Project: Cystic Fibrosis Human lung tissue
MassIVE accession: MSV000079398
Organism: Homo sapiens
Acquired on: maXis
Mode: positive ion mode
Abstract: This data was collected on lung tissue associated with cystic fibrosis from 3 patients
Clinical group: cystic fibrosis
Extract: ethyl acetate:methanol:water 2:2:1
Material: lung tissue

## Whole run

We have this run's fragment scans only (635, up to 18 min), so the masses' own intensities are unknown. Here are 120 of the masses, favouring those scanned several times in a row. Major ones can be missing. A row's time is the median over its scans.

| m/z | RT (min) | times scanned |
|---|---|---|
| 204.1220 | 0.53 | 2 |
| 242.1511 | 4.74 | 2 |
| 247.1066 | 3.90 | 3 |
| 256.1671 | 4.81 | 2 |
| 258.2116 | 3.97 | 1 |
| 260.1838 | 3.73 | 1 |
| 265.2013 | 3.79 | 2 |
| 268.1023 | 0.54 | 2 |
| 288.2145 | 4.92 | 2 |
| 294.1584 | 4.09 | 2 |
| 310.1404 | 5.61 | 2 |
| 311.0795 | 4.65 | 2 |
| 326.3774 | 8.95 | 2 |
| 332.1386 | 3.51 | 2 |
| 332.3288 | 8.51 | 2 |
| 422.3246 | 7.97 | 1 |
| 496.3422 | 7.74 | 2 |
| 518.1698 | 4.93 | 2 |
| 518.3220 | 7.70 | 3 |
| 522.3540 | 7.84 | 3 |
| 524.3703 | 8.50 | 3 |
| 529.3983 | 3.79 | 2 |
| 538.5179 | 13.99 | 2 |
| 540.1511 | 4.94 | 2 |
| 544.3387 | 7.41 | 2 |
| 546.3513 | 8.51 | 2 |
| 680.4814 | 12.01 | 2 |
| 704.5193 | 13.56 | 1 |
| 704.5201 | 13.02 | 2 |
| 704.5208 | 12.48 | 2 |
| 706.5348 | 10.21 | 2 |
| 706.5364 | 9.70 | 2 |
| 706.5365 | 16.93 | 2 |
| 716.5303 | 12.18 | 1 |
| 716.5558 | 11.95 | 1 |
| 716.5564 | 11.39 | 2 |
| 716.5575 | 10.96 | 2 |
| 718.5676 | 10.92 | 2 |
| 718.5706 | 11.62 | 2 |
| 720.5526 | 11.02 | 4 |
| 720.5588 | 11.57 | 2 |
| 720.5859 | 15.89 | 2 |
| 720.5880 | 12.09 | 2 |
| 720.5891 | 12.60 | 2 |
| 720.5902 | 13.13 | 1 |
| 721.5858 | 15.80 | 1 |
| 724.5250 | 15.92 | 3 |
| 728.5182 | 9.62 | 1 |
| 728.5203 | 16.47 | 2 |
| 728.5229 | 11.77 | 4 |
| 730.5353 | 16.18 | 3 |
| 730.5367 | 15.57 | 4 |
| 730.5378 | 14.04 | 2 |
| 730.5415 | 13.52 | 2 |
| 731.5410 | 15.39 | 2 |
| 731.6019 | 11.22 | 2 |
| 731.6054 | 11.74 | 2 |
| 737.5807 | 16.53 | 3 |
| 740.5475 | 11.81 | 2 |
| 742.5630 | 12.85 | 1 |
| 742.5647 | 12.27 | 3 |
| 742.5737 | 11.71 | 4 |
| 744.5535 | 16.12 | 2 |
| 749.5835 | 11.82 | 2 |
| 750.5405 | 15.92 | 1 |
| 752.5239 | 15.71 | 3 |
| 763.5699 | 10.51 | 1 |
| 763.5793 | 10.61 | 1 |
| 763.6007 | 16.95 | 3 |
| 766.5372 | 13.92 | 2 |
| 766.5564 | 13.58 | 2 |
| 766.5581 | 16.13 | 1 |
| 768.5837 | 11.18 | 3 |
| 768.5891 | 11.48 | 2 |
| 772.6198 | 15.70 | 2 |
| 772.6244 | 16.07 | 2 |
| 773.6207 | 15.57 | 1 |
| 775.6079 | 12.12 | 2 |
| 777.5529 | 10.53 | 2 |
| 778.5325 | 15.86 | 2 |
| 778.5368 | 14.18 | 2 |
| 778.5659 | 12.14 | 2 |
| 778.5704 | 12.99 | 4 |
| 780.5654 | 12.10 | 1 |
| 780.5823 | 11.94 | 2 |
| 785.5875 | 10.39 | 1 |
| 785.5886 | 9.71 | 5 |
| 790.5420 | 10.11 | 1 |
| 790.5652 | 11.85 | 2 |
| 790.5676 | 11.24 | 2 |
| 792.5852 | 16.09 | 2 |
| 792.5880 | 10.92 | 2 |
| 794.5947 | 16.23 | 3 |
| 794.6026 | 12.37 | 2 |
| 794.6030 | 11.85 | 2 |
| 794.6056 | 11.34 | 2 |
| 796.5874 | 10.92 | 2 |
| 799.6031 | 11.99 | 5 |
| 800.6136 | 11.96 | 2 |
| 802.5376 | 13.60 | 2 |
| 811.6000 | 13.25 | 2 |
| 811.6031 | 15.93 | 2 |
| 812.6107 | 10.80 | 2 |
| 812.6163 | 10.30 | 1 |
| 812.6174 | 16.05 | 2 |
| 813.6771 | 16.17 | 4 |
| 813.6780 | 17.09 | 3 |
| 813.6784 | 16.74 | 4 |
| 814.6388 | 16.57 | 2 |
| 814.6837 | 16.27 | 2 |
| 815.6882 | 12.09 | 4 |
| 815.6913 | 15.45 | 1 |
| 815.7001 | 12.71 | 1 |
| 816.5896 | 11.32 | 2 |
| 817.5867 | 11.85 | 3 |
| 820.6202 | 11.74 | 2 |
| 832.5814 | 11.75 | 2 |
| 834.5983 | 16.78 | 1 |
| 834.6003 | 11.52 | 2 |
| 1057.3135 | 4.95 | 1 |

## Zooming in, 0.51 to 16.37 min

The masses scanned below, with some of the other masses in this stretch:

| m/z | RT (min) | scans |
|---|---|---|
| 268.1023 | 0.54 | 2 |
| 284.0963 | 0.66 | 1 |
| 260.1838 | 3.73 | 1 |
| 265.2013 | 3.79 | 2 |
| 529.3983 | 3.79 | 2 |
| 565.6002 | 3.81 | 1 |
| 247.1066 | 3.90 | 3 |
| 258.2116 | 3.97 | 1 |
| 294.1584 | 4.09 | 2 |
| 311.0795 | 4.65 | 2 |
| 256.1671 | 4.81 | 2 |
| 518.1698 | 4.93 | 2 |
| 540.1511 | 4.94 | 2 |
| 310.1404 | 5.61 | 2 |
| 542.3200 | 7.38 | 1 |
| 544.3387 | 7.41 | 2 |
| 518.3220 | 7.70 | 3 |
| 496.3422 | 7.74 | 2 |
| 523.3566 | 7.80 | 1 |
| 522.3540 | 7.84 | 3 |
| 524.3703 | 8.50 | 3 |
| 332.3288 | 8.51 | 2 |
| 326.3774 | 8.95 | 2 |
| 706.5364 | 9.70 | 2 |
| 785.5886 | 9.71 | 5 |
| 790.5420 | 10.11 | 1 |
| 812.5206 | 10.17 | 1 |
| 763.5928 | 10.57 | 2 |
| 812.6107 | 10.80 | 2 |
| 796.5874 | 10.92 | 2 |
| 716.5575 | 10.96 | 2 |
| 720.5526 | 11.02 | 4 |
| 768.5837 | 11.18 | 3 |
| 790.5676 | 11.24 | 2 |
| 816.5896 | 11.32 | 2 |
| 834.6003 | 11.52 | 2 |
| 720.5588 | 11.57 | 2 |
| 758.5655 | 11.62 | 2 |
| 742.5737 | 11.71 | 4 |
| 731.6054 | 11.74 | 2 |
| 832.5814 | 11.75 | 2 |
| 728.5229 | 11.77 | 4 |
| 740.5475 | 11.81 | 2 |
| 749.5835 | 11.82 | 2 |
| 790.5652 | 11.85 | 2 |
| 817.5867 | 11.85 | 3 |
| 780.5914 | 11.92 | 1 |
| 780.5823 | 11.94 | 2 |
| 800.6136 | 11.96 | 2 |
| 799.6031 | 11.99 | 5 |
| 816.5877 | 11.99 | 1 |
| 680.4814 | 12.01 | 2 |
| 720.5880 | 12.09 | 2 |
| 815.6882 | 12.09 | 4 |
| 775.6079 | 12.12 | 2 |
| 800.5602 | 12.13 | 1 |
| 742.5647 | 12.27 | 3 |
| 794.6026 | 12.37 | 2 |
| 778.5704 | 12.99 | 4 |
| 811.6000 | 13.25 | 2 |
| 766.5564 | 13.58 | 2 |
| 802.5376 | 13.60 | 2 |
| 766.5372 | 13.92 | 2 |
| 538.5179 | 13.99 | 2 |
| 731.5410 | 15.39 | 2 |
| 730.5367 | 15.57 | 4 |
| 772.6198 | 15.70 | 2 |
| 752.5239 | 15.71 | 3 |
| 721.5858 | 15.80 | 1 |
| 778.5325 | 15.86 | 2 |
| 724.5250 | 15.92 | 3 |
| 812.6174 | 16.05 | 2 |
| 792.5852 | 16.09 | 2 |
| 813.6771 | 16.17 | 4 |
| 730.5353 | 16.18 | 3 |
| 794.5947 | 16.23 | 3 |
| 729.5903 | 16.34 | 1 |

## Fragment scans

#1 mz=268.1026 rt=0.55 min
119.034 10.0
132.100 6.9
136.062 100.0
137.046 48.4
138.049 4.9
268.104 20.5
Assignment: Likely Adenosine, Nc1ncnc2c1ncn2C1OC(CO)C(O)C1O (C10H13N5O4, [M+H]+). Class: Purine nucleosides.
Candidates for C10H13N5O4 [M+H]+, with the chance of each:
- 0.83 Adenosine, Nc1ncnc2c1ncn2C1OC(CO)C(O)C1O
- 0.17 not listed
Peak assignments:
- m/z 136.062 C5H6N5+ protonated adenine
- m/z 137.046 C5H5N4O+
- m/z 268.104 C10H14N5O4+ precursor

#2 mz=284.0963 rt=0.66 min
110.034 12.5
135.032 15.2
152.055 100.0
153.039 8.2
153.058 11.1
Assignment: C10H14N5O5+; most likely C10H13N5O5 as [M+H]+. No structure assigned. Class: Purine nucleosides.
Candidates for C10H13N5O5 [M+H]+, with the chance of each:
- 0.43 Guanosine, Nc1nc2c(ncn2C2OC(CO)C(O)C2O)c(=O)[nH]1
- 0.57 not listed
Peak assignments:
- m/z 110.034 C4H4N3O+
- m/z 153.039 C5H5N4O2+

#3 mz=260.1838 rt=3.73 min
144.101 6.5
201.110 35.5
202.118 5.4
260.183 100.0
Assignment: Best ion formula, uncertain: C13H26NO4+. This scan alone may not settle the call.
Peak assignments:
- m/z 144.101 C7H14NO2+
- m/z 201.110 C10H17O4+ loss of C3H9N
- m/z 260.183 C13H26NO4+ precursor

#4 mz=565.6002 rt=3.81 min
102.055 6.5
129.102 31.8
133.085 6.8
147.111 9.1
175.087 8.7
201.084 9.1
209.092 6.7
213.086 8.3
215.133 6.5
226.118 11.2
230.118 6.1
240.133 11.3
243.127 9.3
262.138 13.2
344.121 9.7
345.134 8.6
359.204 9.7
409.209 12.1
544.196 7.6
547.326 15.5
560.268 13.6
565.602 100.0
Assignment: Small ions: 147.111 C6H15N2O2+, 102.055 C4H8NO2+. Formula: undetermined. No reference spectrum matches.

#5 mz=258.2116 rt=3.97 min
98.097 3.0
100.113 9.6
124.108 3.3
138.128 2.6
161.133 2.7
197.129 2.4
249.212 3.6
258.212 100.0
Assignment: Formula: undetermined. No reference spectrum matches.

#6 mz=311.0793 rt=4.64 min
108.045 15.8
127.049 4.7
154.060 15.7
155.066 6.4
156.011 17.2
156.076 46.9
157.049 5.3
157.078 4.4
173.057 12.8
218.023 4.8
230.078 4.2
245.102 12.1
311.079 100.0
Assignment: Likely Sulfadimethoxine, COc1cc(NS(=O)(=O)c2ccc(N)cc2)nc(OC)n1 (C12H14N4O4S, [M+H]+). Class: Benzene and substituted derivatives.
Candidates for C12H14N4O4S [M+H]+, with the chance of each:
- 0.77 Sulfadimethoxine, COc1cc(NS(=O)(=O)c2ccc(N)cc2)nc(OC)n1
- 0.09 sulphamoprine, COc1cc(OC)nc(NS(=O)(=O)c2ccc(N)cc2)n1
- 0.05 Sulfadoxine, COc1ncnc(NS(=O)(=O)c2ccc(N)cc2)c1OC
- 0.09 not listed
Peak assignments:
- m/z 108.045 C6H6NO+
- m/z 127.049 C5H7N2O2+
- m/z 154.060 C6H8N3O2+ (*Nc1cc(OC)nc(OC)n1)
- m/z 156.011 C6H6NO2S+ (*S(=O)(=O)c1ccc(N)cc1)
- m/z 156.076 C6H10N3O2+ (*Nc1cc(OC)nc(OC)n1)
- m/z 157.049 C7H9O4+
- m/z 173.057 C6H9N2O4+
- m/z 218.023 C6H8N3O4S+ (*S(=O)(=O)Nc1cc(OC)nc(OC)n1)
- m/z 245.102 C12H13N4O2+ loss of H2O2S
- m/z 311.079 C12H15N4O4S+ precursor

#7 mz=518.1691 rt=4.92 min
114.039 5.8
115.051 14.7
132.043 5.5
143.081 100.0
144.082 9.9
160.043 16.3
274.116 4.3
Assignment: [M+H]+, C23H27N5O7S, CCN1CCN(C(=O)NC(C(=O)NC2C(=O)N3C2SC(C)(C)C3C(=O)O)c2ccccc2)C(=O)C1=O, piperacillin [level 2]. Belongs to Carboxylic acids and derivatives.
Peak assignments:
- m/z 115.051 C4H7N2O2+
- m/z 143.081 C6H11N2O2+ (*N1CCN(CC)C(=O)C1=O)
- m/z 160.043 C6H10NO2S+

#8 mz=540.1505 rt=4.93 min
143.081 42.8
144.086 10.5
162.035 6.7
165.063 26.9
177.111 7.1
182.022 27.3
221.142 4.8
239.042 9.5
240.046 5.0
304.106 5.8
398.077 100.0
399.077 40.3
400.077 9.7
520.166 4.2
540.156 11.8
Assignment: Appears at about the same time as scan 7, and together they fit one molecule, C23H27N5O7S, as [M+H]+ there and [M+Na]+ here. [M+Na]+ of C23H27N5O7S; probably piperacillin, CCN1CCN(C(=O)NC(C(=O)NC2C(=O)N3C2SC(C)(C)C3C(=O)O)c2ccccc2)C(=O)C1=O or a near isomer.
Peak assignments:
- m/z 143.081 C6H11N2O2+
- m/z 540.156 C23H27N5NaO7S+ precursor

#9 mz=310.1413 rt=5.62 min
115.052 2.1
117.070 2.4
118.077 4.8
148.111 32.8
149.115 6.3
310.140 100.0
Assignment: Tentative formulas, best first: C14H20N3O5+ 0.18. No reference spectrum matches.

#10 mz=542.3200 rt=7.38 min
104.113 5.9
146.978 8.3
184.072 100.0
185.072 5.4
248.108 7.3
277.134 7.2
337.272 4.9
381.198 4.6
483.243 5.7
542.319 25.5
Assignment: Best ion formula, uncertain: C26H50NNaO7P+. Class: Glycerophospholipids.
Peak assignments:
- m/z 381.198 C15H35NaO7P+
- m/z 483.243 C23H41NaO7P+ loss of C3H9N
- m/z 542.319 C26H50NNaO7P+ precursor

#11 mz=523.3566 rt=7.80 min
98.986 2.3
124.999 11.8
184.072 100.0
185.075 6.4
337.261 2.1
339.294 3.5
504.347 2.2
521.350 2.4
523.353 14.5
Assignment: The ion is C26H53NO7P+. Class: Glycerophospholipids. The selected precursor is its M+1 isotope peak.

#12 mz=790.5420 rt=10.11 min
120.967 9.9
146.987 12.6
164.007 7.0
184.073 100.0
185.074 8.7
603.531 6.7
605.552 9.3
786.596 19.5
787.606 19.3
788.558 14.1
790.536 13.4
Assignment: Best ion formula, uncertain: C45H77NO8P+.
Peak assignments:
- m/z 120.967 C2H2O4P+
- m/z 605.552 C39H73O4+
- m/z 790.536 C45H77NO8P+ precursor

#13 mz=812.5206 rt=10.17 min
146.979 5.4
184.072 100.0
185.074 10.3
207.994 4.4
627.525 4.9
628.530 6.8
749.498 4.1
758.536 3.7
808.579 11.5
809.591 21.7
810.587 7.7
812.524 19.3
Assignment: The ion is C45H76NNaO8P+. Another ion of the same compound would help confirm this.

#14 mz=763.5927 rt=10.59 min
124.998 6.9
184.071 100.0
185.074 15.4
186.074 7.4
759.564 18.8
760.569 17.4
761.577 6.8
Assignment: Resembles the [M+H]+ spectrum of PC 32:0 (m/z 734.5694); the precursor differs by +CH3N. Likely C41H83N2O8P, observed as [M+H]+.

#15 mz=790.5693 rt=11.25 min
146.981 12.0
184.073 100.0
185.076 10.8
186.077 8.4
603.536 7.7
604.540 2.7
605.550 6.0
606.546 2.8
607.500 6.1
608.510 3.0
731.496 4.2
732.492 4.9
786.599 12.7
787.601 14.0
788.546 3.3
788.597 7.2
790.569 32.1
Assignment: The ion is C44H82NNaO7P+. Class: Glycerophospholipids. Another ion of the same compound would help confirm this.
Peak assignments:
- m/z 146.981 C2H5NaO4P+
- m/z 731.496 C41H73NaO7P+ loss of C3H9N
- m/z 732.492 C40H72NNaO7P+ loss of C4H10
- m/z 790.569 C44H82NNaO7P+ precursor

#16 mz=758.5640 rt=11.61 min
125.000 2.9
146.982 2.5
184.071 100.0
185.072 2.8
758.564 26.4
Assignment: The ion is C42H81NO8P+. Class: Glycerophospholipids. This scan alone may not settle the call.

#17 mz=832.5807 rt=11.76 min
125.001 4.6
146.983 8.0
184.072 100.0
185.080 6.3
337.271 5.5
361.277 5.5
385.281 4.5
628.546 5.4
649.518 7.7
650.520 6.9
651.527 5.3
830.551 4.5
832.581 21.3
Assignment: The ion is C46H84NNaO8P+. Class: Glycerophospholipids. Another ion of the same compound would help confirm this.
Peak assignments:
- m/z 385.281 C20H43NaO3P+
- m/z 832.581 C46H84NNaO8P+ precursor

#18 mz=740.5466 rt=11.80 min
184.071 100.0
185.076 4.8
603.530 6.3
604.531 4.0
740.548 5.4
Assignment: The ion is C40H80NNaO7P+. Class: Glycerophospholipids. Another ion of the same compound would help confirm this.

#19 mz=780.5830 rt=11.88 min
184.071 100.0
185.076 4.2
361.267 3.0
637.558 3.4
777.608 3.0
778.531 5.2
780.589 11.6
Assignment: C45H83NO7P+; most likely C45H82NO7P as [M+H]+. No structure assigned. Class: Glycerophospholipids. This scan alone may not settle the call.

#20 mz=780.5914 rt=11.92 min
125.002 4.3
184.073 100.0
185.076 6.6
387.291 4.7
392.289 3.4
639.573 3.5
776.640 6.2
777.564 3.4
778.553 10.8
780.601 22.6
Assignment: The ion is C45H83NO7P+.
Peak assignments:
- m/z 387.291 C25H39O3+

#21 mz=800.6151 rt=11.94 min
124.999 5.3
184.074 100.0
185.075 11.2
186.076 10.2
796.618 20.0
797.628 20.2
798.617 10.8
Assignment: The ion is C45H87NO8P+. Class: Glycerophospholipids.

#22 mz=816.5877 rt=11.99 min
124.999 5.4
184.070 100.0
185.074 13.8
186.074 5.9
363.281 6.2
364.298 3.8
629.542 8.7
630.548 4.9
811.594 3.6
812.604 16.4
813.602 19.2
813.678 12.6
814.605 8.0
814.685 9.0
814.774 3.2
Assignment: The ion is C46H84NNaO7P+. Another ion of the same compound would help confirm this.

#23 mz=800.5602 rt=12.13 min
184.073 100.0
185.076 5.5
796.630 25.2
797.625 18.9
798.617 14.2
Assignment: Best ion formula, uncertain: C45H80NNaO7P+. Another ion of the same compound would help confirm this.

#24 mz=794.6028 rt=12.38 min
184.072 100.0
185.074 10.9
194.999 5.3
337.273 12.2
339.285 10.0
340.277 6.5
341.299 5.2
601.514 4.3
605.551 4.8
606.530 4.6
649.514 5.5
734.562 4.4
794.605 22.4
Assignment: The ion is C44H86NNaO7P+. Class: Glycerophospholipids. Another ion of the same compound would help confirm this.

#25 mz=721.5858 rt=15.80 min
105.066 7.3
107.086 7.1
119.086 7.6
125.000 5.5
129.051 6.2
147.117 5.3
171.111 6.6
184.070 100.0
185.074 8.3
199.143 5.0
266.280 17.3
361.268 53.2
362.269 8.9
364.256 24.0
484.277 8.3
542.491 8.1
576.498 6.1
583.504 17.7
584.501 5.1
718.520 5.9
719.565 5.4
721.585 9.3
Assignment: Best ion formula, uncertain: C40H83NO7P+. The selected precursor is its M+1 isotope peak.

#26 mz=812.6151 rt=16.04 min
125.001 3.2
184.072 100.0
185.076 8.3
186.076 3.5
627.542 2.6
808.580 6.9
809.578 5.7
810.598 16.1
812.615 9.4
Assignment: Level 3: PC 38:3 | C46H86NO8P | [M+H]+. Sum composition; the individual chains are not resolved.

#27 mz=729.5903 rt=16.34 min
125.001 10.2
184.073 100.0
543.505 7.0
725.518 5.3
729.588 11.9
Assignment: Lipid SM 36:2;O2 (C41H81N2O6P, [M+H]+); chains and positions are not fixed.

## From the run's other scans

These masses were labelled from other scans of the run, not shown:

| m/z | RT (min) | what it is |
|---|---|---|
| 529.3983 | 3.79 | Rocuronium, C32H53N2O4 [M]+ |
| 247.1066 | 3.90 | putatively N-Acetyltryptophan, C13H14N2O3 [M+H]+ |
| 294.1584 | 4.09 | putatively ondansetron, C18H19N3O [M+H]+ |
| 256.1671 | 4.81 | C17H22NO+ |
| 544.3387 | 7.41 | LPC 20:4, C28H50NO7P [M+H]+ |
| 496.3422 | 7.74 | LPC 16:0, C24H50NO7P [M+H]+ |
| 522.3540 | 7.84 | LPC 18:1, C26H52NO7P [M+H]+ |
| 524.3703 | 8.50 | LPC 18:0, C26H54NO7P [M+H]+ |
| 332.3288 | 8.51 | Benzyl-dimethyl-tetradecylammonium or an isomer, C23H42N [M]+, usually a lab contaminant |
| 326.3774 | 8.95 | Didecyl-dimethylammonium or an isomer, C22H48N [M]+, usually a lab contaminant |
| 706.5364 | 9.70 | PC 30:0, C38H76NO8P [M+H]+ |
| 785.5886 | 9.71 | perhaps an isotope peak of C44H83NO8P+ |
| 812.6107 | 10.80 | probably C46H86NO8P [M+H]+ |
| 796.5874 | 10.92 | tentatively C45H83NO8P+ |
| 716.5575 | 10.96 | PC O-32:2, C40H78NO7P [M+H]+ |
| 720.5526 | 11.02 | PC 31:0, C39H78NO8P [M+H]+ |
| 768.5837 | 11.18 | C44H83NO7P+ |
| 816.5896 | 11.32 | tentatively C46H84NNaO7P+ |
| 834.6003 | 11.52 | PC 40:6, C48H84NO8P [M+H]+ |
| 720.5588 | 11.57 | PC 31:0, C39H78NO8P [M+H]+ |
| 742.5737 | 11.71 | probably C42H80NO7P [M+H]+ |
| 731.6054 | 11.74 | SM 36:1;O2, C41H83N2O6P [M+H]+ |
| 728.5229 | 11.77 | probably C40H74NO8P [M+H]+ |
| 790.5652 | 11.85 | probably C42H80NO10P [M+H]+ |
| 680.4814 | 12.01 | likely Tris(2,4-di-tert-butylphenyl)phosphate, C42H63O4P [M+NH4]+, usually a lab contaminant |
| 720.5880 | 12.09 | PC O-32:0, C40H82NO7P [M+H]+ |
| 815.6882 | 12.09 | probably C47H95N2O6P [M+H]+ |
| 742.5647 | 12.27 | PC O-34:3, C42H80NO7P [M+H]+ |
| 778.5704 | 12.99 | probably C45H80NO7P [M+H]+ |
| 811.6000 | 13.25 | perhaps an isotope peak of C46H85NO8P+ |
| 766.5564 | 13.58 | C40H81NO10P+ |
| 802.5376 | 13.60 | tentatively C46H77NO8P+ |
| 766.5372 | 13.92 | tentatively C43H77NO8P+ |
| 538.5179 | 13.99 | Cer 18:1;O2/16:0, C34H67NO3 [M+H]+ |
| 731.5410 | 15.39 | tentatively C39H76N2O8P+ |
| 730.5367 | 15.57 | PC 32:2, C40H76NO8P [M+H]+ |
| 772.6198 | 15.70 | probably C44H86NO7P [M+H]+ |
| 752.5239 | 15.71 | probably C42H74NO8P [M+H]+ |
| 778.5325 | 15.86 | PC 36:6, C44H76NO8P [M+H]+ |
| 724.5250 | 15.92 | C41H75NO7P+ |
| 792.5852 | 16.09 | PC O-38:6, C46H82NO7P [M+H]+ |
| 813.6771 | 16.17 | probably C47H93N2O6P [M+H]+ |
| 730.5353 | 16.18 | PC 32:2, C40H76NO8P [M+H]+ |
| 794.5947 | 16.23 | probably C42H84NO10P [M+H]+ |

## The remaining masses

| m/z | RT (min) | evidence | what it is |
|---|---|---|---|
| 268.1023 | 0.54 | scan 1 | likely Adenosine, C10H13N5O4 [M+H]+ |
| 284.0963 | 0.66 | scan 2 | probably C10H13N5O5 [M+H]+ |
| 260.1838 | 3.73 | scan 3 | tentatively C13H26NO4+ |
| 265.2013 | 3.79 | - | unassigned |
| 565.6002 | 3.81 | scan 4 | unassigned |
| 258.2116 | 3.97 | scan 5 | unassigned |
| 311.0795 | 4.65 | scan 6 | likely Sulfadimethoxine, C12H14N4O4S [M+H]+, often an added standard |
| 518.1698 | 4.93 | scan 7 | putatively piperacillin, C23H27N5O7S [M+H]+ |
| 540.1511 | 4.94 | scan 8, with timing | probably [M+Na]+ of the molecule that gives 518.1698 (putatively piperacillin) |
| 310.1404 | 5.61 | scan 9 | unassigned |
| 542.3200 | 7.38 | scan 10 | tentatively C26H50NNaO7P+ |
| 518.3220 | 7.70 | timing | probably [M+Na]+ of the molecule that gives 496.3422 (LPC 16:0) |
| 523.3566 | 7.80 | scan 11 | perhaps an isotope peak of C26H53NO7P+ |
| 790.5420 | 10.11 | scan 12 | tentatively C45H77NO8P+ |
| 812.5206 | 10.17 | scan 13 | probably C45H76NNaO8P+ |
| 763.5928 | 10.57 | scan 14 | probably C41H83N2O8P [M+H]+ |
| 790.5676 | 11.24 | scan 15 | probably C44H82NNaO7P+ |
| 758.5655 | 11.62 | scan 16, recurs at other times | probably C42H81NO8P+ (perhaps background, or a peak's tail) |
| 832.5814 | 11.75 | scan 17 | probably C46H84NNaO8P+ |
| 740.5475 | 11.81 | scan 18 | probably C40H80NNaO7P+ |
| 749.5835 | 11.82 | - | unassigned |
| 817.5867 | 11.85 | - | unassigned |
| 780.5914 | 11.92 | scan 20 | C45H83NO7P+ |
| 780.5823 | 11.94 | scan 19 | probably C45H82NO7P [M+H]+ |
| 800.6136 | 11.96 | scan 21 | C45H87NO8P+ |
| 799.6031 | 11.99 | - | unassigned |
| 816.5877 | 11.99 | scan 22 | probably C46H84NNaO7P+ |
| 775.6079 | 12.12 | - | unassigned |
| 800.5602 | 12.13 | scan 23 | tentatively C45H80NNaO7P+ |
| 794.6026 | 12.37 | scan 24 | probably C44H86NNaO7P+ |
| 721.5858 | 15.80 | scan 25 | perhaps an isotope peak of C40H83NO7P+ |
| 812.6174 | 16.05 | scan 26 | PC 38:3, C46H86NO8P [M+H]+ |
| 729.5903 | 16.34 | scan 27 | SM 36:2;O2, C41H81N2O6P [M+H]+ |

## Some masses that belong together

- At 4.93 min, 2 masses probably come from one molecule, putatively piperacillin (C23H27N5O7S): 518.1698 [M+H]+ and 540.1511 [M+Na]+.
- At 7.74 min, 2 masses probably come from one molecule, LPC 16:0 (C24H50NO7P): 496.3422 [M+H]+ and 518.3220 [M+Na]+.